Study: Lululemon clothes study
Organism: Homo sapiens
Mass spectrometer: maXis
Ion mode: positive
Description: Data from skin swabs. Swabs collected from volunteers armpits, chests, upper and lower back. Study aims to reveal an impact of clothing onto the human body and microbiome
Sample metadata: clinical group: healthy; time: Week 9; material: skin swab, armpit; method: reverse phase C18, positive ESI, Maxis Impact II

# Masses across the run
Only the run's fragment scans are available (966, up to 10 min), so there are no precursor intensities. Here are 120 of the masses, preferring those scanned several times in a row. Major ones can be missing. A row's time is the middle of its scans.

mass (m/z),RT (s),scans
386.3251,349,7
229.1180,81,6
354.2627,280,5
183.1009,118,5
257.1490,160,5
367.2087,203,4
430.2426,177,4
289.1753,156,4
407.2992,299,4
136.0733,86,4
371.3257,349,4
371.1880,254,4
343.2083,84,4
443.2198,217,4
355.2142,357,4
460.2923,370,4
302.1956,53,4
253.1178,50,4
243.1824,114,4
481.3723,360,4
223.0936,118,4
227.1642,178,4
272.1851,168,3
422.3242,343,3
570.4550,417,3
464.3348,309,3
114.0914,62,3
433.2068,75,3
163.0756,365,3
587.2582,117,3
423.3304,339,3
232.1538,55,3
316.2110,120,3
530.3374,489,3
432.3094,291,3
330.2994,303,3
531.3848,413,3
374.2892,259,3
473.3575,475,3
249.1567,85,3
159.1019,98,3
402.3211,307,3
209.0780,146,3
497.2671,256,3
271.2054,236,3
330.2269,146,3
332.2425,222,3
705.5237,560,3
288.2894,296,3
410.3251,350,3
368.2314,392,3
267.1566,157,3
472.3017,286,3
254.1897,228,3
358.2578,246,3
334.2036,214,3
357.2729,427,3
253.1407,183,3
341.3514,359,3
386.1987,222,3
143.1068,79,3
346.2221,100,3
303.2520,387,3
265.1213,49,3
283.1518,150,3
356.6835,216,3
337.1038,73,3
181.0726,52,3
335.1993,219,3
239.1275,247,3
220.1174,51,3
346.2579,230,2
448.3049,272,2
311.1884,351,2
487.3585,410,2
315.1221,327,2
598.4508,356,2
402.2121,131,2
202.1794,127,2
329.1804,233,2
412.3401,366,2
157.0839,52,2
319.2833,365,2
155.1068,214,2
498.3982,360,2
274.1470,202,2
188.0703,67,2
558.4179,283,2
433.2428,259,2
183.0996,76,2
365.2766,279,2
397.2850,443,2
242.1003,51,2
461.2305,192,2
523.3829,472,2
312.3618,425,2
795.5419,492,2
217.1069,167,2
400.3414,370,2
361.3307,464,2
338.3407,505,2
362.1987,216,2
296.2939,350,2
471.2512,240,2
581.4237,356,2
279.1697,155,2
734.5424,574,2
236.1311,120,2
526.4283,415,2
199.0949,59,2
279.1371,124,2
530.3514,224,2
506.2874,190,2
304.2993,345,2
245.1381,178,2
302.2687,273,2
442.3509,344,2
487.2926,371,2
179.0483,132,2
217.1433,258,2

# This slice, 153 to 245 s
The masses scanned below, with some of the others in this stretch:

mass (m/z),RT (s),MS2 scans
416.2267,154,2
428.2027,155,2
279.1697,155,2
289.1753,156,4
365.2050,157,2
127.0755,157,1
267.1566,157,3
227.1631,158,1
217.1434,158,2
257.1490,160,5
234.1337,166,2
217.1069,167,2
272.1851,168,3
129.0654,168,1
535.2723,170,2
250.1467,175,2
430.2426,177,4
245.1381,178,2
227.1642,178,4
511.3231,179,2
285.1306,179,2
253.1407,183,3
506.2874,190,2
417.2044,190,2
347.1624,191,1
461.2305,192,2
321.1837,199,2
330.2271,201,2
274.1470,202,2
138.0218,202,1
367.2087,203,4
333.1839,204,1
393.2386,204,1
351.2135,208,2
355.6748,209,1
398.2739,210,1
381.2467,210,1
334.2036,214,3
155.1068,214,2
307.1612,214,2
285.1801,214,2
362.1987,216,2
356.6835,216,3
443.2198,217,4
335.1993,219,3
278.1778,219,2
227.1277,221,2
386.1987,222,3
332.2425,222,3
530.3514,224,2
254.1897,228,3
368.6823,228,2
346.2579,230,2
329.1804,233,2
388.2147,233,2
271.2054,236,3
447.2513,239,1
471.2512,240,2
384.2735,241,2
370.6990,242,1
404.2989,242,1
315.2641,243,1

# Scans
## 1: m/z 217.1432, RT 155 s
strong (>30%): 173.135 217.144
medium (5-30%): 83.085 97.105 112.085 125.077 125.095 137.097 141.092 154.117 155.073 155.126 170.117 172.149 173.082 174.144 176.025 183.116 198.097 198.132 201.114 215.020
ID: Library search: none. No confident formula. Low-mass fragments fit 83.085 C6H11+.

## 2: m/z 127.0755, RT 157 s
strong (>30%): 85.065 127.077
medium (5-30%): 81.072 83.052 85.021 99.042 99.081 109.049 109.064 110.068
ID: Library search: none. No confident formula. Neutral losses: CO to 99.081, C2H2O to 85.065. Low-mass fragments fit 81.072 C6H9+.

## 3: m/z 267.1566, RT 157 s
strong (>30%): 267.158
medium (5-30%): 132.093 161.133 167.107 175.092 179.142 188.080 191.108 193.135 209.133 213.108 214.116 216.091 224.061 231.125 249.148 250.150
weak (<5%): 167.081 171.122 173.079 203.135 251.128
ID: Composition C15H23O4+; not identified further. This scan alone may not settle the call.

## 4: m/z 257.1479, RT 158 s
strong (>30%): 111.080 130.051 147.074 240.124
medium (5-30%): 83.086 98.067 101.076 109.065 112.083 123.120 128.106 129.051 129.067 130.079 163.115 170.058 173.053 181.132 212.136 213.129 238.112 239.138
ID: Ion C12H21N2O4+, likely [M+H]+ of C12H20N2O4; structure open. (p = 0.77). Likely class: Carboxylic acids and derivatives.
Assigned peaks:
83.086 C6H11+
109.065 C7H9O+
111.080 C7H11O+
128.106 C7H14NO+
129.067 C5H9N2O2+
130.051 C5H8NO3+
181.132 C10H17N2O+ loss of C2H4O3
239.138 C12H19N2O3+ loss of H2O
240.124 C12H18NO4+ loss of NH3
Chance of each structure for C12H20N2O4 [M+H]+:
N(2)-[(2E)-3-methylhex-2-enoyl]-glutamine, CCCC(C)=CC(=O)NC(CCC(N)=O)C(=O)O: 7%
5-amino-2-(hept-2-enoylamino)-5-oxopentanoic acid, CCCCC=CC(=O)NC(CCC(N)=O)C(=O)O (in silico): 3%
something else: 90%

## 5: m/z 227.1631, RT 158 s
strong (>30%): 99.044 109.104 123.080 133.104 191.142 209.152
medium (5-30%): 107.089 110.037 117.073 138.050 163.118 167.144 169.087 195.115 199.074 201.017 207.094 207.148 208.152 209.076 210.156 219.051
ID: Best ion formula, uncertain: C13H23O3+. Some main peaks are unassigned, so the spectrum may be mixed.

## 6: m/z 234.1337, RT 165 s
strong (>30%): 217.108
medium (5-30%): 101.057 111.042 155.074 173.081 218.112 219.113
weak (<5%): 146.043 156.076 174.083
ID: Composition C10H20NO5+; not identified further. (p = 1.00).
Assigned peaks:
173.081 C8H13O4+ loss of C2H7NO
217.108 C10H17O5+ loss of NH3

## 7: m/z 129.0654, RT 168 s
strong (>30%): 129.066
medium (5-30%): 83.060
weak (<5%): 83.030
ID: Best ion formula, uncertain: C5H9N2O2+. This scan alone may not settle the call. (p = 0.84).
Assigned peaks:
83.060 C4H7N2+ loss of CH2O2
129.066 C5H9N2O2+ precursor

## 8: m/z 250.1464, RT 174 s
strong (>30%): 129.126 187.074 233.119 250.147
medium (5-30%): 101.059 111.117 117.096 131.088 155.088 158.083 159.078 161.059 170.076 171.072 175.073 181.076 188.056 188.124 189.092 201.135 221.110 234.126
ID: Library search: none. Ranked ion formulas (unconfirmed): C14H20NO3+ 0.24. Neutral losses: NH3 to 233.119. Low-mass fragments fit 111.117 C8H15+.

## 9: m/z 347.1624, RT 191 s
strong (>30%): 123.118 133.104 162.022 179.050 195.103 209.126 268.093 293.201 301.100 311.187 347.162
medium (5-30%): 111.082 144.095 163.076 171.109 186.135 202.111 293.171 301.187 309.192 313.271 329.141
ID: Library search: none. No confident formula. Neutral losses: HCl to 311.187. Low-mass fragments fit 123.118 C9H15+.

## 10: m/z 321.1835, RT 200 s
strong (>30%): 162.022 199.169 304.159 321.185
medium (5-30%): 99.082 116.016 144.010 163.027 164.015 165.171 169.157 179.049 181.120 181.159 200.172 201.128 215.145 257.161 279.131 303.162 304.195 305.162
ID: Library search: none. Ranked ion formulas (unconfirmed): C14H29N2O4S+ 0.75. The first would be C14H28N2O4S as [M+H]+. If C14H29N2O4S+: assigned ions: 304.159 C14H26NO4S+, 215.145 C12H23OS+, 199.169 C12H23O2+, 181.159 C12H21O+, 181.120 C6H17N2O4+, 179.049 C5H11N2O3S+, 169.157 C11H21O+, 162.022 C5H8NO3S+, 116.016 C4H6NOS+, 99.082 C6H11O+. Neutral losses: NH3 to 304.159.

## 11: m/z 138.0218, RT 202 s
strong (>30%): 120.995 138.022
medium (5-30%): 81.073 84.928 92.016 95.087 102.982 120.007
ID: Best ion formula, uncertain: C3H8NO3S+.

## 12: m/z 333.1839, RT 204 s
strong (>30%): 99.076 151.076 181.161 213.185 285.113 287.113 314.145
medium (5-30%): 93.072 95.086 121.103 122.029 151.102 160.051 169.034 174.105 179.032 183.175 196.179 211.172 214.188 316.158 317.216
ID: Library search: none. No confident formula. Neutral losses: NH3 to 316.158. Low-mass fragments fit 121.103 C9H13+.

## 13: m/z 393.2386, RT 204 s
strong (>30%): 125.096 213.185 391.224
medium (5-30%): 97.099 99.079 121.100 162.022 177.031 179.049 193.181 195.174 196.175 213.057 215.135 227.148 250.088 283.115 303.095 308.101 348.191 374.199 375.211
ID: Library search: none. Ranked ion formulas (unconfirmed): C21H33N2O5+ 0.11.

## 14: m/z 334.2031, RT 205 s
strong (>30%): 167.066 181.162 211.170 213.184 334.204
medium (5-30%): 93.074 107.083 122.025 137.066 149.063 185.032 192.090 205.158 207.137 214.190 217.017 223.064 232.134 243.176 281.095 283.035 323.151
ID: Best ion formula, uncertain: C19H28NO4+. This scan alone may not settle the call. Some main peaks are unassigned, so the spectrum may be mixed.

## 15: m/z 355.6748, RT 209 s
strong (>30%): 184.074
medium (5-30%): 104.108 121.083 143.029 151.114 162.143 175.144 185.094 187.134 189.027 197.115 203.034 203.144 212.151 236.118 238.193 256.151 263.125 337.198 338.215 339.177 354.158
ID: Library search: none. No confident formula. Low-mass fragments fit 104.108 C5H14NO+. Possible markers: 104.108 (choline).

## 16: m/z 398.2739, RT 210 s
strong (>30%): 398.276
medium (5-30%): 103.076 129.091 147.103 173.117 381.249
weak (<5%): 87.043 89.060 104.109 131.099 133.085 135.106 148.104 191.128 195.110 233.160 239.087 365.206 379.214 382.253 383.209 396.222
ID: Best ion formula, uncertain: C18H40NO8+. This ion alone may not settle the call. (p = 0.52).
Assigned peaks:
87.043 C4H7O2+
89.060 C4H9O2+
103.076 C5H11O2+
129.091 C7H13O2+
133.085 C6H13O3+
147.103 C7H15O3+
173.117 C9H17O3+
191.128 C9H19O4+
381.249 C18H37O8+ loss of NH3
398.276 C18H40NO8+ precursor

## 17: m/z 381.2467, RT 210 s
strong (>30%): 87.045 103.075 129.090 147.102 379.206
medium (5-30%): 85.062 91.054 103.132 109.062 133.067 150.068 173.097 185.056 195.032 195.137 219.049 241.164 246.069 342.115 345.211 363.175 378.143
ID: Best ion formula, uncertain: C18H37O8+. This scan alone may not settle the call.

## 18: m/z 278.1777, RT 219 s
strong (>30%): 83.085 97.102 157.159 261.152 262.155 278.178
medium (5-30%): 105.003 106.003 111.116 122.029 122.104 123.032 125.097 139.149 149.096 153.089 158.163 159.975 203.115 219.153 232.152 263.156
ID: Composition C13H28NO3S+; not identified further. (p = 0.94).
Assigned peaks:
83.085 C6H11+
97.102 C7H13+
111.116 C8H15+
125.097 C8H13O+
139.149 C10H19+
149.096 C10H13O+
157.159 C10H21O+
261.152 C13H25O3S+ loss of NH3
278.178 C13H28NO3S+ precursor

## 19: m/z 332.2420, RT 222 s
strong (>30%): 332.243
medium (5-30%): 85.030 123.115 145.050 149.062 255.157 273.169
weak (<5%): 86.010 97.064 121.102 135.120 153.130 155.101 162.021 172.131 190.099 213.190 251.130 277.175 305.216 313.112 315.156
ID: Lipid: CAR 10:0;O (C17H33NO5, [M+H]+).
Assigned peaks:
85.030 C4H5O2+
97.064 C6H9O+
121.102 C9H13+
145.050 C6H9O4+
172.131 C9H18NO2+
255.157 C14H23O4+
273.169 C14H25O5+ loss of C3H9N
332.243 C17H34NO5+ precursor

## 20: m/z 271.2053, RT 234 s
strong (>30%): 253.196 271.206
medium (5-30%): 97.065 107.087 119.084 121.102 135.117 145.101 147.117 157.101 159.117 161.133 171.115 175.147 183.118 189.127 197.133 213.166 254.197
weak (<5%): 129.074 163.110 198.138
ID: Composition C19H27O+; not identified further. (p = 1.00). Likely class: Steroids and steroid derivatives.
Assigned peaks:
97.065 C6H9O+
107.087 C8H11+
119.084 C9H11+
121.102 C9H13+
135.117 C10H15+
145.101 C11H13+
147.117 C11H15+
157.101 C12H13+
159.117 C12H15+
161.133 C12H17+
163.110 C11H15O+
171.115 C13H15+
175.147 C13H19+ loss of C6H8O
183.118 C14H15+ loss of C5H12O
189.127 C13H17O+ loss of C6H10
197.133 C15H17+ loss of C4H10O
213.166 C16H21+ loss of C3H6O
253.196 C19H25+ loss of H2O
271.206 C19H27O+ precursor

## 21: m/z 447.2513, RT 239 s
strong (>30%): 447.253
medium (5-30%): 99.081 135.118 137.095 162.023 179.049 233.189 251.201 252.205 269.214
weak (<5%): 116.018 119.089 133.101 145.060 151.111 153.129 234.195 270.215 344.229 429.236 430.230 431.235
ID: Ion C21H39N2O6S+, likely [M+H]+ of C21H38N2O6S; structure open. (p = 0.90). Likely class: Carboxylic acids and derivatives.
Assigned peaks:
99.081 C6H11O+
116.018 C4H6NOS+
119.089 C6H15S+
133.101 C10H13+
135.118 C10H15+
137.095 C9H13O+
145.060 C5H9N2O3+
151.111 C10H15O+
153.129 C10H17O+
162.023 C5H8NO3S+
233.189 C16H25O+
251.201 C16H27O2+
430.230 C21H36NO6S+ loss of NH3
447.253 C21H39N2O6S+ precursor

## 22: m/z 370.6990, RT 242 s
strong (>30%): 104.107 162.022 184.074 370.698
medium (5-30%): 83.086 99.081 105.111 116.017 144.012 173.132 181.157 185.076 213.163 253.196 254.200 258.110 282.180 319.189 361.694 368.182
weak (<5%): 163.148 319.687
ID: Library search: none. No confident formula. Low-mass fragments fit 104.107 C5H14NO+, 83.086 C6H11+. Possible markers: 104.107 (choline).

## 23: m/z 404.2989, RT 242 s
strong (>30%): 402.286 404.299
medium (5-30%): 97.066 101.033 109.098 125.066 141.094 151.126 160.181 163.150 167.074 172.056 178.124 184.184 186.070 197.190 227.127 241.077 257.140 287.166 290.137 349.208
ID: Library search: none. No confident formula. Low-mass fragments fit 163.150 C12H19+, 160.181 C8H22N3+, 101.033 C3H5N2O2+.

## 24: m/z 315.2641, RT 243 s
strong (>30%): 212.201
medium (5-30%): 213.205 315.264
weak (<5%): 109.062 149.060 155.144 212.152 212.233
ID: Composition C17H35N2O3+; not identified further. (p = 0.99).
Assigned peaks:
149.060 C9H9O2+
212.201 C13H26NO+
315.264 C17H35N2O3+ precursor
Chance of each structure for C17H34N2O3 [M+H]+:
2-[3-(decanoylamino)propyl-dimethylazaniumyl]acetate, CCCCCCCCCC(=O)NCCC[N+](C)(C)CC(=O)[O-]: 53%
something else: 47%

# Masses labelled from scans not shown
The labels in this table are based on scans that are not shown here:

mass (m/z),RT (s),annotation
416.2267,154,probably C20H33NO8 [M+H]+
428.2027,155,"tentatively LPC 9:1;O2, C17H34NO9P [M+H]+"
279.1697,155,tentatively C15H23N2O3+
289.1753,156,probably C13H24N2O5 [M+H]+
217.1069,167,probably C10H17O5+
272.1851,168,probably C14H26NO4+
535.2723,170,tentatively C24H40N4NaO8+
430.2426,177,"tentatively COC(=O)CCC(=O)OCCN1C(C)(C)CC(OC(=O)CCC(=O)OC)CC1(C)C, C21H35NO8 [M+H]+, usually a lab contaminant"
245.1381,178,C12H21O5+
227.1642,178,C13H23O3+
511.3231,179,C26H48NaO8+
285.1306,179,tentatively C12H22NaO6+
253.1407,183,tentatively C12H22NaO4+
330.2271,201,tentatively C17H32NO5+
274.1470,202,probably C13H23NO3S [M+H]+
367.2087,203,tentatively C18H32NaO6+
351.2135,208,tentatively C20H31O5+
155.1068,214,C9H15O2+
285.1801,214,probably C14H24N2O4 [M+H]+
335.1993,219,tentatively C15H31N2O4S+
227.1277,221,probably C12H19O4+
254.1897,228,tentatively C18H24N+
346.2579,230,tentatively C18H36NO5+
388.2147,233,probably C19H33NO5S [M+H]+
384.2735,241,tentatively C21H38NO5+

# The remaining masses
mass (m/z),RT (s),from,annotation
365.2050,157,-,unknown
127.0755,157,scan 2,unknown
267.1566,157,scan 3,probably C15H23O4+
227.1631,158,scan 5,tentatively C13H23O3+ (the spectrum may be mixed)
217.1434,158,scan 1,unknown
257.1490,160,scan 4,probably C12H20N2O4 [M+H]+
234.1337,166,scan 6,C10H20NO5+
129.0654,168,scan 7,tentatively C5H9N2O2+
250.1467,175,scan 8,unknown
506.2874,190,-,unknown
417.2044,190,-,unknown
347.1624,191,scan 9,unknown
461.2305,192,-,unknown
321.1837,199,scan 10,unknown
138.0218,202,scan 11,tentatively C3H8NO3S+
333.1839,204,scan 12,unknown
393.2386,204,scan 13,unknown
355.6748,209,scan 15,unknown
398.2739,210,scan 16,tentatively C18H40NO8+
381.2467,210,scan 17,tentatively C18H37O8+
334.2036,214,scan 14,tentatively C19H28NO4+ (the spectrum may be mixed)
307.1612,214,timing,probably [M+Na]+ of the molecule that gives 285.1801 (C14H24N2O4)
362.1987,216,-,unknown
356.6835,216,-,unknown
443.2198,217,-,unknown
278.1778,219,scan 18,C13H28NO3S+
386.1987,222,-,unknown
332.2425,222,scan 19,"CAR 10:0;O, C17H33NO5 [M+H]+"
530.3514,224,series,"likely a PEG-type polymer or detergent, in a series 44.026 Da apart in neutral mass"
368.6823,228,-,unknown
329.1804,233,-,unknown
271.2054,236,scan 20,C19H27O+
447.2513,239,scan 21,probably C21H38N2O6S [M+H]+
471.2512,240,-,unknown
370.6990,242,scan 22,unknown
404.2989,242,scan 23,unknown
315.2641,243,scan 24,C17H35N2O3+

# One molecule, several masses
- At 214 s, 2 masses probably come from one molecule, C14H24N2O4: 285.1801 [M+H]+ and 307.1612 [M+Na]+.